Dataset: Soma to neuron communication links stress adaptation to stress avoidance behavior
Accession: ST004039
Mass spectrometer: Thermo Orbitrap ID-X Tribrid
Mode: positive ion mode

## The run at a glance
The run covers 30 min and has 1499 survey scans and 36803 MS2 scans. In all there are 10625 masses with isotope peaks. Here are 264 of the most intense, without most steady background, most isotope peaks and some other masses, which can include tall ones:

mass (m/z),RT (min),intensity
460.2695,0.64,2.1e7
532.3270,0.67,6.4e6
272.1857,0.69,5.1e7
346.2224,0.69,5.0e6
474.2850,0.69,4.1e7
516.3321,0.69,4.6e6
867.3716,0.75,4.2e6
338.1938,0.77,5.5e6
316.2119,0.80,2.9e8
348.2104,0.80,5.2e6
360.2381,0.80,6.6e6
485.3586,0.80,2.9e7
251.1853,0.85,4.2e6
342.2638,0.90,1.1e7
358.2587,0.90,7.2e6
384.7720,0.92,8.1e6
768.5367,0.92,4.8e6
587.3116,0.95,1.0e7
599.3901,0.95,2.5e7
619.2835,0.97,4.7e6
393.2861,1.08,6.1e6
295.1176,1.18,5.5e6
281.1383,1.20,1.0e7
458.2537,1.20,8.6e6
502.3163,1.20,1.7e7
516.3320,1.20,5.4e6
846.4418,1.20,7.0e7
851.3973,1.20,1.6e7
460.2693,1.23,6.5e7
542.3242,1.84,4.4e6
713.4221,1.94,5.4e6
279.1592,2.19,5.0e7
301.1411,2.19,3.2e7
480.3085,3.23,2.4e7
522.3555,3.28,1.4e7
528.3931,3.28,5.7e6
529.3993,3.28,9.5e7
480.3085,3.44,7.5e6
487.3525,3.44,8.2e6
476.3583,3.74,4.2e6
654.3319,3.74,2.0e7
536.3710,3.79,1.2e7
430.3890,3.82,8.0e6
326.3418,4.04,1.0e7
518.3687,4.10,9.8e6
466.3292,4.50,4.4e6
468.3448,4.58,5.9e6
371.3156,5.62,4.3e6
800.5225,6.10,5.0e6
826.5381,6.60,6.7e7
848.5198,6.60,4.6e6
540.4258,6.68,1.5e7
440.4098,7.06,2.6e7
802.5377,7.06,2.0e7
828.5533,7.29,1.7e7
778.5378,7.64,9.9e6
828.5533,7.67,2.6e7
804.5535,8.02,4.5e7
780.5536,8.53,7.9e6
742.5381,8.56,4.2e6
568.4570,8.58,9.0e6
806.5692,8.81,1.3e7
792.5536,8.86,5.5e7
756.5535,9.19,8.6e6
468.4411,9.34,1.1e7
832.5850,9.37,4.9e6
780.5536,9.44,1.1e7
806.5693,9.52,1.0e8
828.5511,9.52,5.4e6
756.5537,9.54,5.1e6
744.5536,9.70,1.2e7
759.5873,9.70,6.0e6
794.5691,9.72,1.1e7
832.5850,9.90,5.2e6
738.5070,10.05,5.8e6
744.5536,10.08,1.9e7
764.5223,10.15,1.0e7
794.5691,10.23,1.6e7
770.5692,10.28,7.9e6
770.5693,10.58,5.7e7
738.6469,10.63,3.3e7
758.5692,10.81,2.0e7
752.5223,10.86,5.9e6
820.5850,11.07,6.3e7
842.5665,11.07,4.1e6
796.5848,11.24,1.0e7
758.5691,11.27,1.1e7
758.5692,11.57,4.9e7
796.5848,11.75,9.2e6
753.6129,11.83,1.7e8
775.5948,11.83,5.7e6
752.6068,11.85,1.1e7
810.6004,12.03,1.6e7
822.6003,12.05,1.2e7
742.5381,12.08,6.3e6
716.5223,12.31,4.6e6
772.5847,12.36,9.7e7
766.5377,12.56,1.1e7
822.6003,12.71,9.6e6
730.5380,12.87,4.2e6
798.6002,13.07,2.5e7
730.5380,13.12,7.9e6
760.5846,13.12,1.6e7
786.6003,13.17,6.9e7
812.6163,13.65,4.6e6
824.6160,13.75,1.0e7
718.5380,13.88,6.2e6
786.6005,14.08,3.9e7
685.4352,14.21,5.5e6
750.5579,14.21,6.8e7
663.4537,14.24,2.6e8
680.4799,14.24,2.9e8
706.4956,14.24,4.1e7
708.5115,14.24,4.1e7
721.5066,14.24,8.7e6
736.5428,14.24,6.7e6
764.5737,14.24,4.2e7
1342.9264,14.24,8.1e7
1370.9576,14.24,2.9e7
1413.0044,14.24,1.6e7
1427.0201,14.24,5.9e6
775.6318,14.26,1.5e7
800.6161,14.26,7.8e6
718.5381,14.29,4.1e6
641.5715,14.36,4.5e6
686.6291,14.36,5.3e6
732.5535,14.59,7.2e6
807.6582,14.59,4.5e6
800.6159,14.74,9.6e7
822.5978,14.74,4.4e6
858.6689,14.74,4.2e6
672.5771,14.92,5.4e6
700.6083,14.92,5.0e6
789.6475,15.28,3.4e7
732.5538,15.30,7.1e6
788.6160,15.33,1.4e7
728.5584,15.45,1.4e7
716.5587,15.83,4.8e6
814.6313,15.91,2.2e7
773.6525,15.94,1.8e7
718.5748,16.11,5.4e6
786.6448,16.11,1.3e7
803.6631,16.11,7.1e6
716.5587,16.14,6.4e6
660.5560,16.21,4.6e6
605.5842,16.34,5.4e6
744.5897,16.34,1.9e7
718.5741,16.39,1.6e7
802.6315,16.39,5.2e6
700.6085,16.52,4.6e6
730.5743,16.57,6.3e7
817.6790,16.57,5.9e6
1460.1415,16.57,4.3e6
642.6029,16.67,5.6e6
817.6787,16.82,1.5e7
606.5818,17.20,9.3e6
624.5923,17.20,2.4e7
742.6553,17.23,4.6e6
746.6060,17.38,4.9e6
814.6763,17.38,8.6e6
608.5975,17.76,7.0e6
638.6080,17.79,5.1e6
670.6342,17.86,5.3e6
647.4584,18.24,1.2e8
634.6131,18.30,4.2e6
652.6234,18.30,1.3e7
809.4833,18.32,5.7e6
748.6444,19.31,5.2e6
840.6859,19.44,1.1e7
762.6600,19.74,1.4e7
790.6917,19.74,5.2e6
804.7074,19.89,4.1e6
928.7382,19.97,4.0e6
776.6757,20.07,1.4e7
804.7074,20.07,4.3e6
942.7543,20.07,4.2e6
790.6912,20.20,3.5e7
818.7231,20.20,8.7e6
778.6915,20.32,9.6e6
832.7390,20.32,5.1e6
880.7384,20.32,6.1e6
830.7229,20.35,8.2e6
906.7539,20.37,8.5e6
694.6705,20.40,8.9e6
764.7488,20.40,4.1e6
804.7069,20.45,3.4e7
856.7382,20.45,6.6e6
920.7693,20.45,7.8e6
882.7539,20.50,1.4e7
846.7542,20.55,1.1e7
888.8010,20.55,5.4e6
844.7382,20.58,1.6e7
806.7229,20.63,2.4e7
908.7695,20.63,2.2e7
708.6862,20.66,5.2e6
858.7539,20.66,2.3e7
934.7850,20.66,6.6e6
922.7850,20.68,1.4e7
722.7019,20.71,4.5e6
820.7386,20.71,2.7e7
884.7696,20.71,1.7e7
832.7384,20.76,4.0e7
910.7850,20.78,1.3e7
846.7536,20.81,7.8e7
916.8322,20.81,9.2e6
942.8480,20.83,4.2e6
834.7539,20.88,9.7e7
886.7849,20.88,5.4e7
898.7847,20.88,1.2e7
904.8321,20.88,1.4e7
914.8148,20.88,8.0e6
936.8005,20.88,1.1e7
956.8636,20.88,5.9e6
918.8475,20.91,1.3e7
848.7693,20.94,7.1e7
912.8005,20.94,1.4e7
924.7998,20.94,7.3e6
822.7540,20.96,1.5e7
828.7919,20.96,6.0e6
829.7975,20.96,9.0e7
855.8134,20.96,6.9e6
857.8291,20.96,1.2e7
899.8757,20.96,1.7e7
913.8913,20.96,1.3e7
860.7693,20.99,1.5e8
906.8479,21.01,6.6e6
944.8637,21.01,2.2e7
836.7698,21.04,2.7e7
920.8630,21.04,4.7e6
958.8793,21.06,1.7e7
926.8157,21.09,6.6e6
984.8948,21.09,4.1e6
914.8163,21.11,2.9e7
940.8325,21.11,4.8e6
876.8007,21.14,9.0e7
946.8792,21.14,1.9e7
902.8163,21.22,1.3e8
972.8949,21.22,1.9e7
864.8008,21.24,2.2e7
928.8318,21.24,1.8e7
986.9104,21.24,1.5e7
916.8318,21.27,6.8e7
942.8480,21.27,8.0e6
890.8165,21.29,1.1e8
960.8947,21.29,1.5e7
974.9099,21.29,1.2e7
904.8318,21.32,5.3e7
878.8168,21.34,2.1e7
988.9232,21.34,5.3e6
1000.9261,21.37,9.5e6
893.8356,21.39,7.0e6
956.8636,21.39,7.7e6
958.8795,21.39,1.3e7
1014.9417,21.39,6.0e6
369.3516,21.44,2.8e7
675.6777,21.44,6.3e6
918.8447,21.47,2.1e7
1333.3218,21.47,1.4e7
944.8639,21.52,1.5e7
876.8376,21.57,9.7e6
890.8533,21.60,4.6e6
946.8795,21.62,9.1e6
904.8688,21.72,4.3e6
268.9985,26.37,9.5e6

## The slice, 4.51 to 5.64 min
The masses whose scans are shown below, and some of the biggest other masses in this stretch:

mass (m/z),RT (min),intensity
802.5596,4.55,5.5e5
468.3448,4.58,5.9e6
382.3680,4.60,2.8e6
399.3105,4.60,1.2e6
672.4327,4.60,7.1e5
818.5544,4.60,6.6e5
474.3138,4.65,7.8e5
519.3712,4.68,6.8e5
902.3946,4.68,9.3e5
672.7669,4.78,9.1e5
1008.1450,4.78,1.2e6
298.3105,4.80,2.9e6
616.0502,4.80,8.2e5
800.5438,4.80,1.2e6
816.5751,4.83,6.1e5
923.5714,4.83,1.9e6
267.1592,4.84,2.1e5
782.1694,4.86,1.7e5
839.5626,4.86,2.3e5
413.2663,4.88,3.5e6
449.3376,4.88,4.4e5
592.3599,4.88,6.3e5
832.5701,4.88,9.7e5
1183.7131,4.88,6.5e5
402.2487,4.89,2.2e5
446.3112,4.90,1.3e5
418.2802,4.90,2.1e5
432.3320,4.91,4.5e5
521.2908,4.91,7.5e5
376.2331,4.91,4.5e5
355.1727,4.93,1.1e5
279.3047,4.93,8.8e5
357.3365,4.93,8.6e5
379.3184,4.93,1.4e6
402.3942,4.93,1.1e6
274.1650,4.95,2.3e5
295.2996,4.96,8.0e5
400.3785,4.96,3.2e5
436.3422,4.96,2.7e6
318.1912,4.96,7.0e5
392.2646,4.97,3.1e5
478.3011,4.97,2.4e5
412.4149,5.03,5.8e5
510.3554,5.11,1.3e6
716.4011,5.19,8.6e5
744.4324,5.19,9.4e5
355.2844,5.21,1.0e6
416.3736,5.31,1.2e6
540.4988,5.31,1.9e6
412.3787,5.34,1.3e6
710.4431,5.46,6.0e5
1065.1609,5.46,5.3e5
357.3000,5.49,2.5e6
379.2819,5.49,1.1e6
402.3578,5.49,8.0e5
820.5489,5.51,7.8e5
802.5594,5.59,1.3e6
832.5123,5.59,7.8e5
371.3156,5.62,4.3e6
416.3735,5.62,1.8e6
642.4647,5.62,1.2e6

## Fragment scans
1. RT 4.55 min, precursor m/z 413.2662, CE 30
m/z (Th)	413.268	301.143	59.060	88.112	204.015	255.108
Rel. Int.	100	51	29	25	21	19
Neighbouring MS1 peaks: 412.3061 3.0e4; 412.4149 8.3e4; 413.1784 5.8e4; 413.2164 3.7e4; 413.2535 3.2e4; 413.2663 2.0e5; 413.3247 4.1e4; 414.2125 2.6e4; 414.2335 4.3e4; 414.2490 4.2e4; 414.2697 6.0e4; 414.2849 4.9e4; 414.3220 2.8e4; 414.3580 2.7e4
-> Ion formula C24H38NaO4+; adduct and structure open. A better scan would help confirm this. The spectrum may be mixed.

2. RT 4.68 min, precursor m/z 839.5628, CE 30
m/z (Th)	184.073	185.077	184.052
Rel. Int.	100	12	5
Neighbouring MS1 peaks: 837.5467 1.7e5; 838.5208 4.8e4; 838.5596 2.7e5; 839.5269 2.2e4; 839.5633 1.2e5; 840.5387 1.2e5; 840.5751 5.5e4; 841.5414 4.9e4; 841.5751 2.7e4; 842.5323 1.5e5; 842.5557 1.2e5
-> [M]+ of C46H81NO10P; a weak lead is PC(MonoMe(11,3)/MonoMe(11,3)), CCCc1cc(C)c(CCCCCCCCCCC(=O)OCC(COP(=O)(O)OCC[N+](C)(C)C)OC(=O)CCCCCCCCCCc2oc(CCC)cc2C)o1 or something close to it. Likely class: Glycerophospholipids. The selected precursor is its M+1 isotope peak.

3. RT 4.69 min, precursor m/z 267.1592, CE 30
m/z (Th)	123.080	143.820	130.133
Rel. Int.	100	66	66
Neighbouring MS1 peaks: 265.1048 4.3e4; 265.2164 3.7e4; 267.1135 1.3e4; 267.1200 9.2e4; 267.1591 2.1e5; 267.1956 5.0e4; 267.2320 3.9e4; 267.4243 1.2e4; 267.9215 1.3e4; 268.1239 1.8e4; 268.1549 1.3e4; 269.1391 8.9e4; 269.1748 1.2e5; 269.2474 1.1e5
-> Tentative composition C15H23O4+. The spectrum may be mixed.

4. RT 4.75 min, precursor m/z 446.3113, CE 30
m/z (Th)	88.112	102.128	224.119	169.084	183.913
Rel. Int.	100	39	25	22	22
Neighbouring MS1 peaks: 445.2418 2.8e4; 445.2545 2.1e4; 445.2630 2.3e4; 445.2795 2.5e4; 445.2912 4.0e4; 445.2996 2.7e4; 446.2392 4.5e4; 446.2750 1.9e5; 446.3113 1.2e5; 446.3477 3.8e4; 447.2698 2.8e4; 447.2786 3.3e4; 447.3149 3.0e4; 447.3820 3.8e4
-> Low-mass fragments fit 102.128 C6H16N+, 88.112 C5H14N+. The spectrum may be mixed.

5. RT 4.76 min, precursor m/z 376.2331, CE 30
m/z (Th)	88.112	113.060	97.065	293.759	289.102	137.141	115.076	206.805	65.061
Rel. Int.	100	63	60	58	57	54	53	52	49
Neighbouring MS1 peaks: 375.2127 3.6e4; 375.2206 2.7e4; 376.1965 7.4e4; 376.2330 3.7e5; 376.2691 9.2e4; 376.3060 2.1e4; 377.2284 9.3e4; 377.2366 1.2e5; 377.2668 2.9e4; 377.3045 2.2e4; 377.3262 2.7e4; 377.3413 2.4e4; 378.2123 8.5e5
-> Tentative composition C18H34NO7+. A better scan would help confirm this.
Peak assignments: 88.112 = C5H14N+; 97.065 = C6H9O+; 113.060 = C6H9O2+; 115.076 = C6H11O2+

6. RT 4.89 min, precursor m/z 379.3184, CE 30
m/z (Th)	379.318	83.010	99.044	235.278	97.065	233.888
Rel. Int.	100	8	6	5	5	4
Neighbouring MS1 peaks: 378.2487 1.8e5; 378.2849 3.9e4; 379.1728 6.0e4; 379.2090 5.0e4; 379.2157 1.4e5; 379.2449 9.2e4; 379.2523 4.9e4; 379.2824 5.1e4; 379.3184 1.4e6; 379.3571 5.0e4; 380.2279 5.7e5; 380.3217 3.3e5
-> Likely formula C22H44O3 ([M+Na]+, ion C22H44NaO3+). Another ion of the same compound would help confirm this.
Peak assignments: 83.010 = C2H4NaO2+; 97.065 = C6H9O+; 99.044 = C5H7O2+; 379.318 = precursor

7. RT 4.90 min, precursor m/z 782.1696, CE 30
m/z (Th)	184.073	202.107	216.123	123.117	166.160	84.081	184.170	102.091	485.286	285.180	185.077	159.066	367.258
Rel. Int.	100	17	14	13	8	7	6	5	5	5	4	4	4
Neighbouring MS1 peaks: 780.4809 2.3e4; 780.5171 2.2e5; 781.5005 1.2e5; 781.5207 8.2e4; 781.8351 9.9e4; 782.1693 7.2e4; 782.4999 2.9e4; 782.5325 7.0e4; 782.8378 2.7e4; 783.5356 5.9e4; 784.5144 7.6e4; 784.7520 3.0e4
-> Low-mass fragments fit 123.117 C9H15+, 102.091 C5H12NO+, 84.081 C5H10N+. The spectrum may be mixed.

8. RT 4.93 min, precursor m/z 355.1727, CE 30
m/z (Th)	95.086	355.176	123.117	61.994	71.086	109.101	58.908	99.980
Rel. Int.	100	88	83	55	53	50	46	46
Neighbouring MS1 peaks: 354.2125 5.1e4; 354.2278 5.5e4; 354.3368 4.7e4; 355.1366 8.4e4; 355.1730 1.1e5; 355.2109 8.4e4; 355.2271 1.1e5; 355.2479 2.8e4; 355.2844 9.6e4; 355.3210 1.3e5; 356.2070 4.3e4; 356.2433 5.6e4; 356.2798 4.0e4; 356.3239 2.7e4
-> Tentative composition C16H28NaO7+. Another ion of the same compound would help confirm this. The spectrum may be mixed.
Peak assignments: 71.086 = C5H11+; 95.086 = C7H11+; 99.980 = C3O4+•; 109.101 = C8H13+; 123.117 = C9H15+; 355.176 = precursor

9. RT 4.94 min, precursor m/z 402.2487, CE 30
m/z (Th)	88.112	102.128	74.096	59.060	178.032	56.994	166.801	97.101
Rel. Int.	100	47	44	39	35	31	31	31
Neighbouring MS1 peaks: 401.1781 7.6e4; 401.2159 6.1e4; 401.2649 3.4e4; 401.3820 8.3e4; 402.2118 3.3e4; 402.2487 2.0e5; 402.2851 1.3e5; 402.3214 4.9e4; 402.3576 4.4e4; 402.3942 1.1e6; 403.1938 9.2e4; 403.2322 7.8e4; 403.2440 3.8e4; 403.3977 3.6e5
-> Tentative composition C20H36NO7+. Another ion of the same compound would help confirm this. The spectrum may be mixed.
Peak assignments: 74.096 = C4H12N+; 88.112 = C5H14N+; 97.101 = C7H13+; 102.128 = C6H16N+

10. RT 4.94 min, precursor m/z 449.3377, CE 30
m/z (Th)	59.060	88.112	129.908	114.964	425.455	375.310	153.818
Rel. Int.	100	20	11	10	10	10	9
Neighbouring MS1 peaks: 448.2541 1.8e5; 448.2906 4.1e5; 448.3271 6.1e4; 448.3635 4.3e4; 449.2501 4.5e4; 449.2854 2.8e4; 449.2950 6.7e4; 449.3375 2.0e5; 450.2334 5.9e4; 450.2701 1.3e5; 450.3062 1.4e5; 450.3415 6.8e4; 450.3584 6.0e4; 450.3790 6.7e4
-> Tentative composition C26H45N2O4+. A better scan would help confirm this.
Peak assignments: 59.060 = C2H7N2+; 88.112 = C5H14N+

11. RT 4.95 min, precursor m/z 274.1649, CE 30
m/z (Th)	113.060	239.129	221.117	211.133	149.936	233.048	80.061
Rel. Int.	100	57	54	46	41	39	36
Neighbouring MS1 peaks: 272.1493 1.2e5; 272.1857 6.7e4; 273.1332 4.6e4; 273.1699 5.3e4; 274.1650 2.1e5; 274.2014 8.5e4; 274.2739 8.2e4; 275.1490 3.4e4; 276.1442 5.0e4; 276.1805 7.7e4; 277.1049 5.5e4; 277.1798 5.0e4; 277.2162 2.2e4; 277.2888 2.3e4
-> Tentative composition C13H24NO5+. A better scan would help confirm this.
Peak assignments: 113.060 = C6H9O2+; 211.133 = C12H19O3+; 221.117 = C13H17O3+

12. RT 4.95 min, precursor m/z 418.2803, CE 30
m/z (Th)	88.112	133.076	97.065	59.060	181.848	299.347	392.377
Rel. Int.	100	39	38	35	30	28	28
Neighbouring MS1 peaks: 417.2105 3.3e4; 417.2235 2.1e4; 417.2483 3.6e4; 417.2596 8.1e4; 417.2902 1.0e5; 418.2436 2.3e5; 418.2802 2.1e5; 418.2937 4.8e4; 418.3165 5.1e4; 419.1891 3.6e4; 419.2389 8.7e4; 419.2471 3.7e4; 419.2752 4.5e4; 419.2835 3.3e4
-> Tentative composition C21H40NO7+. A better scan would help confirm this. Some main peaks are unassigned, so the spectrum may be mixed. The spectrum may be mixed.

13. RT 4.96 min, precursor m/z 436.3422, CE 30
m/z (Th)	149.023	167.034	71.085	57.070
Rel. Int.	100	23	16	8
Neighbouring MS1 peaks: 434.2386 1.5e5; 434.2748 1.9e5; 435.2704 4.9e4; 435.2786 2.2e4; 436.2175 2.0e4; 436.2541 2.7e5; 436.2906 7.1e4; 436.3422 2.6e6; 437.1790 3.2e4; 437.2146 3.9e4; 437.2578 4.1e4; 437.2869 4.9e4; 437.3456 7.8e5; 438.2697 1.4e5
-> Likely formula C26H42O4 ([M+NH4]+, ion C26H46NO4+). Likely class: Benzene and substituted derivatives.
Ranked candidates for C26H42O4 [M+NH4]+: Dinonyl phthalate, CCCCCCCCCOC(=O)c1ccccc1C(=O)OCCCCCCCCC 0.11; Octyl decyl phthalate, CCCCCCCCCCOC(=O)c1ccccc1C(=O)OCCCCCCCC 0.05; 1-O-heptyl 2-O-undecyl benzene-1,2-dicarboxylate, CCCCCCCCCCCOC(=O)c1ccccc1C(=O)OCCCCCCC 0.04; bis(2-ethylheptyl) benzene-1,2-dicarboxylate, CCCCCC(CC)COC(=O)c1ccccc1C(=O)OCC(CC)CCCCC 0.03; none of these 0.77
Peak assignments: 57.070 = C4H9+; 71.085 = C5H11+; 149.023 = C8H5O3+; 167.034 = C8H7O4+

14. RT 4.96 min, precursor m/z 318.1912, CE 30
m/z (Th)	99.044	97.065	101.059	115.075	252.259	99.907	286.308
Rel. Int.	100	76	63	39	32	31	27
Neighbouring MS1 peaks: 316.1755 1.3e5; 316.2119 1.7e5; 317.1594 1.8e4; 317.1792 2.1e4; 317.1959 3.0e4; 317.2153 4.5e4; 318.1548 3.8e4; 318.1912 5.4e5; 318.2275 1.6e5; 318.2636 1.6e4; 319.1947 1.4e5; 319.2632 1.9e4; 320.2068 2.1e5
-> Tentative composition C15H28NO6+.
Peak assignments: 97.065 = C6H9O+; 99.044 = C5H7O2+; 101.059 = C5H9O2+; 115.075 = C6H11O2+

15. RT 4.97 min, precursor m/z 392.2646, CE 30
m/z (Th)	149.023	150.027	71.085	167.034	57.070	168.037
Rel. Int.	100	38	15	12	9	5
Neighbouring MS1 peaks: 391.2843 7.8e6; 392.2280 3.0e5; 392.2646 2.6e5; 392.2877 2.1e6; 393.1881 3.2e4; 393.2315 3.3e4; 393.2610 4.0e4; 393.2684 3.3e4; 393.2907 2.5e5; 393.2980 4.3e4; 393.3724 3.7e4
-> Tentative composition C19H38NO7+. Another ion of the same compound would help confirm this. The spectrum may be mixed.
Peak assignments: 57.070 = C4H9+; 71.085 = C5H11+; 149.023 = C8H5O3+; 167.034 = C8H7O4+

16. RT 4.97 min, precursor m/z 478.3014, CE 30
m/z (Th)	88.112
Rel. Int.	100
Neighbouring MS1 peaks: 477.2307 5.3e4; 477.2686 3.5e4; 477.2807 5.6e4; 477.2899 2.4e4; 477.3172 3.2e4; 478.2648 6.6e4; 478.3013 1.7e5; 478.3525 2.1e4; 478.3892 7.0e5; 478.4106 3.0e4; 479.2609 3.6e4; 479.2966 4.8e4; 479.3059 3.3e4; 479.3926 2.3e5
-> Low-mass fragments fit 88.112 C5H14N+. Candidate ion formulas, none certain: C23H44NO9+, score 0.50. The spectrum may be mixed.

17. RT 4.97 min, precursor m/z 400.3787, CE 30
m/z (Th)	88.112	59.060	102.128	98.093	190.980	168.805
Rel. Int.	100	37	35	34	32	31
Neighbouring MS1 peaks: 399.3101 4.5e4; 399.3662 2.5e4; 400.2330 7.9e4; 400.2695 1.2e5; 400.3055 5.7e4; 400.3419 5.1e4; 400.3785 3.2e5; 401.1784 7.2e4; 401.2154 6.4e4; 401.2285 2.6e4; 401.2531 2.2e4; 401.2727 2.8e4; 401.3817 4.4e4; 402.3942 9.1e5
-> Ion formula C24H50NO3+; adduct and structure open.
Peak assignments: 88.112 = C5H14N+; 102.128 = C6H16N+

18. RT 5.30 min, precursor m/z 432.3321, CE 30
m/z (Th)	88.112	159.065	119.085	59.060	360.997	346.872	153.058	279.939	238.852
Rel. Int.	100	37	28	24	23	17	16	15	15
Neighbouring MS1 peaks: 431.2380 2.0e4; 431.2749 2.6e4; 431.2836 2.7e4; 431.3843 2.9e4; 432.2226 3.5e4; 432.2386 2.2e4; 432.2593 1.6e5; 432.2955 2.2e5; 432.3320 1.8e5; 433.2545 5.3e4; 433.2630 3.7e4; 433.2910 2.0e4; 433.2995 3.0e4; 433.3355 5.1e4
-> Ion formula C23H46NO6+; adduct and structure open. A better scan would help confirm this. The spectrum may be mixed.
Peak assignments: 119.085 = C9H11+; 159.065 = C7H11O4+

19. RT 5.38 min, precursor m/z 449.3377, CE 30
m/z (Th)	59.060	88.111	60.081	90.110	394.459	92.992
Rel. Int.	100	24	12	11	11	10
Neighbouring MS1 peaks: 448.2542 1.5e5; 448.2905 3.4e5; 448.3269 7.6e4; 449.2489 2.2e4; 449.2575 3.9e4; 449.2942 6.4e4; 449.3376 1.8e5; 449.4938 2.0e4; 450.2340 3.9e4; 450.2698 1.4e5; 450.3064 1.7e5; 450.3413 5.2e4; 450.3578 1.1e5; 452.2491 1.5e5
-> Tentative composition C26H45N2O4+. A better scan would help confirm this.
Peak assignments: 59.060 = C2H7N2+; 60.081 = C3H10N+; 88.111 = C5H14N+

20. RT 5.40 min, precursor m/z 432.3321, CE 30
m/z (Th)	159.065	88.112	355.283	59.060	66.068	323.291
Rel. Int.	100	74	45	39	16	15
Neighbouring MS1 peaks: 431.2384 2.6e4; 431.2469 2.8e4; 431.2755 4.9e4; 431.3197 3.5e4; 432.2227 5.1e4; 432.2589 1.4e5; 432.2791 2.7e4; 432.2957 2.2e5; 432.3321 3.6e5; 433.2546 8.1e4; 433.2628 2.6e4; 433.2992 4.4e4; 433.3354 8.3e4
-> Ion formula C23H46NO6+; adduct and structure open.
Peak assignments: 159.065 = C7H11O4+; 355.283 = C21H39O4+

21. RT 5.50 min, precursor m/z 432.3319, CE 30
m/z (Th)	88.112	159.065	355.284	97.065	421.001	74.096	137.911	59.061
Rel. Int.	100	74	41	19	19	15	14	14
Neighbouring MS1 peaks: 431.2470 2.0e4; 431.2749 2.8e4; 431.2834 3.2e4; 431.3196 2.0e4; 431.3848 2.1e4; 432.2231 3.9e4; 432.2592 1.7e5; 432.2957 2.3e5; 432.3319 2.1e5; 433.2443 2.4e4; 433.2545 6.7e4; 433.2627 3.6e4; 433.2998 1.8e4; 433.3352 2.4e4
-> Ion formula C23H46NO6+; adduct and structure open.
Peak assignments: 97.065 = C6H9O+; 159.065 = C7H11O4+; 355.284 = C21H39O4+

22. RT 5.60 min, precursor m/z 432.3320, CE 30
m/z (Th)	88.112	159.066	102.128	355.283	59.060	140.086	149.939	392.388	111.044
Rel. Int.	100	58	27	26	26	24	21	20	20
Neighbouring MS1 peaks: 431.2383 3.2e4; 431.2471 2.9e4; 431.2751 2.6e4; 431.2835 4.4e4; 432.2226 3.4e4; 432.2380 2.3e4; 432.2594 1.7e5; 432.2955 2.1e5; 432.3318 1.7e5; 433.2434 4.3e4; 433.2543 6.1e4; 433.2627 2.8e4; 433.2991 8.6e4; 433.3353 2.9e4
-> Ion formula C23H46NO6+; adduct and structure open.
Peak assignments: 111.044 = C6H7O2+; 159.066 = C7H11O4+; 355.283 = C21H39O4+

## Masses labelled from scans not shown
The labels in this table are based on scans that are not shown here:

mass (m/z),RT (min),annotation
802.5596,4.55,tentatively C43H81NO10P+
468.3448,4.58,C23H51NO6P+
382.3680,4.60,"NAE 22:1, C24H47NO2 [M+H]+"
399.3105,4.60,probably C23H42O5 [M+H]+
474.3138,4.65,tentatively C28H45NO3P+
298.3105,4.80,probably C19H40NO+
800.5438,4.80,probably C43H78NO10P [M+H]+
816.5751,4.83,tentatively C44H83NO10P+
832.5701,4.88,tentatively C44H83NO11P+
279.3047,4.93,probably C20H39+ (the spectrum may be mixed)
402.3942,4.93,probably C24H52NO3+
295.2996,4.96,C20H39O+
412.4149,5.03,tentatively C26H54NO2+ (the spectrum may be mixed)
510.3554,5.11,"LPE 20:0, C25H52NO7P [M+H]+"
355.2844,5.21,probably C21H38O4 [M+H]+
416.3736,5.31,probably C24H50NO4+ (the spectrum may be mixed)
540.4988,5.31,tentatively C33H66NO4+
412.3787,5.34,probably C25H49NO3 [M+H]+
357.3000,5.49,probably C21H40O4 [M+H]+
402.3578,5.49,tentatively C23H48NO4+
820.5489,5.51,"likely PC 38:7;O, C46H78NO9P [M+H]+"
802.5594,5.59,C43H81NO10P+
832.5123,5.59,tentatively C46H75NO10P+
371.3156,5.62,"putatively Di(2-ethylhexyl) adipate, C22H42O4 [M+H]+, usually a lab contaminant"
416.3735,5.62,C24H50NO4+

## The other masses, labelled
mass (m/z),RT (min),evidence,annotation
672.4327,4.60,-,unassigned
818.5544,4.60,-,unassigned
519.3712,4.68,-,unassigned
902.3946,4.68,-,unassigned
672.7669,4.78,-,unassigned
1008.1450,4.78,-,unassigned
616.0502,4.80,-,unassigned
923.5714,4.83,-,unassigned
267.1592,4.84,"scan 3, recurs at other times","tentatively C15H23O4+ (the spectrum may be mixed) (perhaps background, or a peak's tail)"
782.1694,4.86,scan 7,unassigned
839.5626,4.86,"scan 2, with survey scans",probably an isotope peak of 838.5587
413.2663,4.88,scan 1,probably C24H38NaO4+ (the spectrum may be mixed)
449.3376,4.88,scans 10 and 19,tentatively C26H45N2O4+
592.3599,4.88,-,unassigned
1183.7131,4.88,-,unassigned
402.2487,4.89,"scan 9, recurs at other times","tentatively C20H36NO7+ (the spectrum may be mixed) (perhaps background, or a peak's tail)"
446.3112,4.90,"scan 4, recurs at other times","unassigned (perhaps background, or a peak's tail)"
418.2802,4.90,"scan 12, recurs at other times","tentatively C21H40NO7+ (the spectrum may be mixed) (perhaps background, or a peak's tail)"
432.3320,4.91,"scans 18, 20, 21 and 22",probably C23H46NO6+ (the spectrum may be mixed)
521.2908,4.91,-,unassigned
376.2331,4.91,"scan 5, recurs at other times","tentatively C18H34NO7+ (perhaps background, or a peak's tail)"
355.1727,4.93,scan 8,tentatively C16H28NaO7+ (the spectrum may be mixed)
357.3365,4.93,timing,probably [M+H]+ of the molecule that gives 379.3184 (C22H44O3)
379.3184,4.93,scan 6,probably C22H44O3 [M+Na]+
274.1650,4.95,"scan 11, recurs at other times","tentatively C13H24NO5+ (perhaps background, or a peak's tail)"
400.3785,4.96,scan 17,C24H50NO3+
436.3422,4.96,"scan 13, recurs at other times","probably C26H42O4 [M+NH4]+ (perhaps background, or a peak's tail)"
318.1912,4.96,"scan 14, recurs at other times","tentatively C15H28NO6+ (perhaps background, or a peak's tail)"
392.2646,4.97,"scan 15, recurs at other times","tentatively C19H38NO7+ (the spectrum may be mixed) (perhaps background, or a peak's tail)"
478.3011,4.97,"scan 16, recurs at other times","unassigned (perhaps background, or a peak's tail)"
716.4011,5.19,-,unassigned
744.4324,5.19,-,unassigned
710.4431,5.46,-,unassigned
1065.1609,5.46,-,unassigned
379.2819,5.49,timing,probably [M+Na]+ of the molecule that gives 357.3000 (C21H40O4)
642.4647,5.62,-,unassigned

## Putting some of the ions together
- At 4.93 min, 2 masses probably come from one molecule, C22H44O3: 379.3184 [M+Na]+ and 357.3365 [M+H]+.
- At 5.49 min, 2 masses probably come from one molecule, C21H40O4: 357.3000 [M+H]+ and 379.2819 [M+Na]+.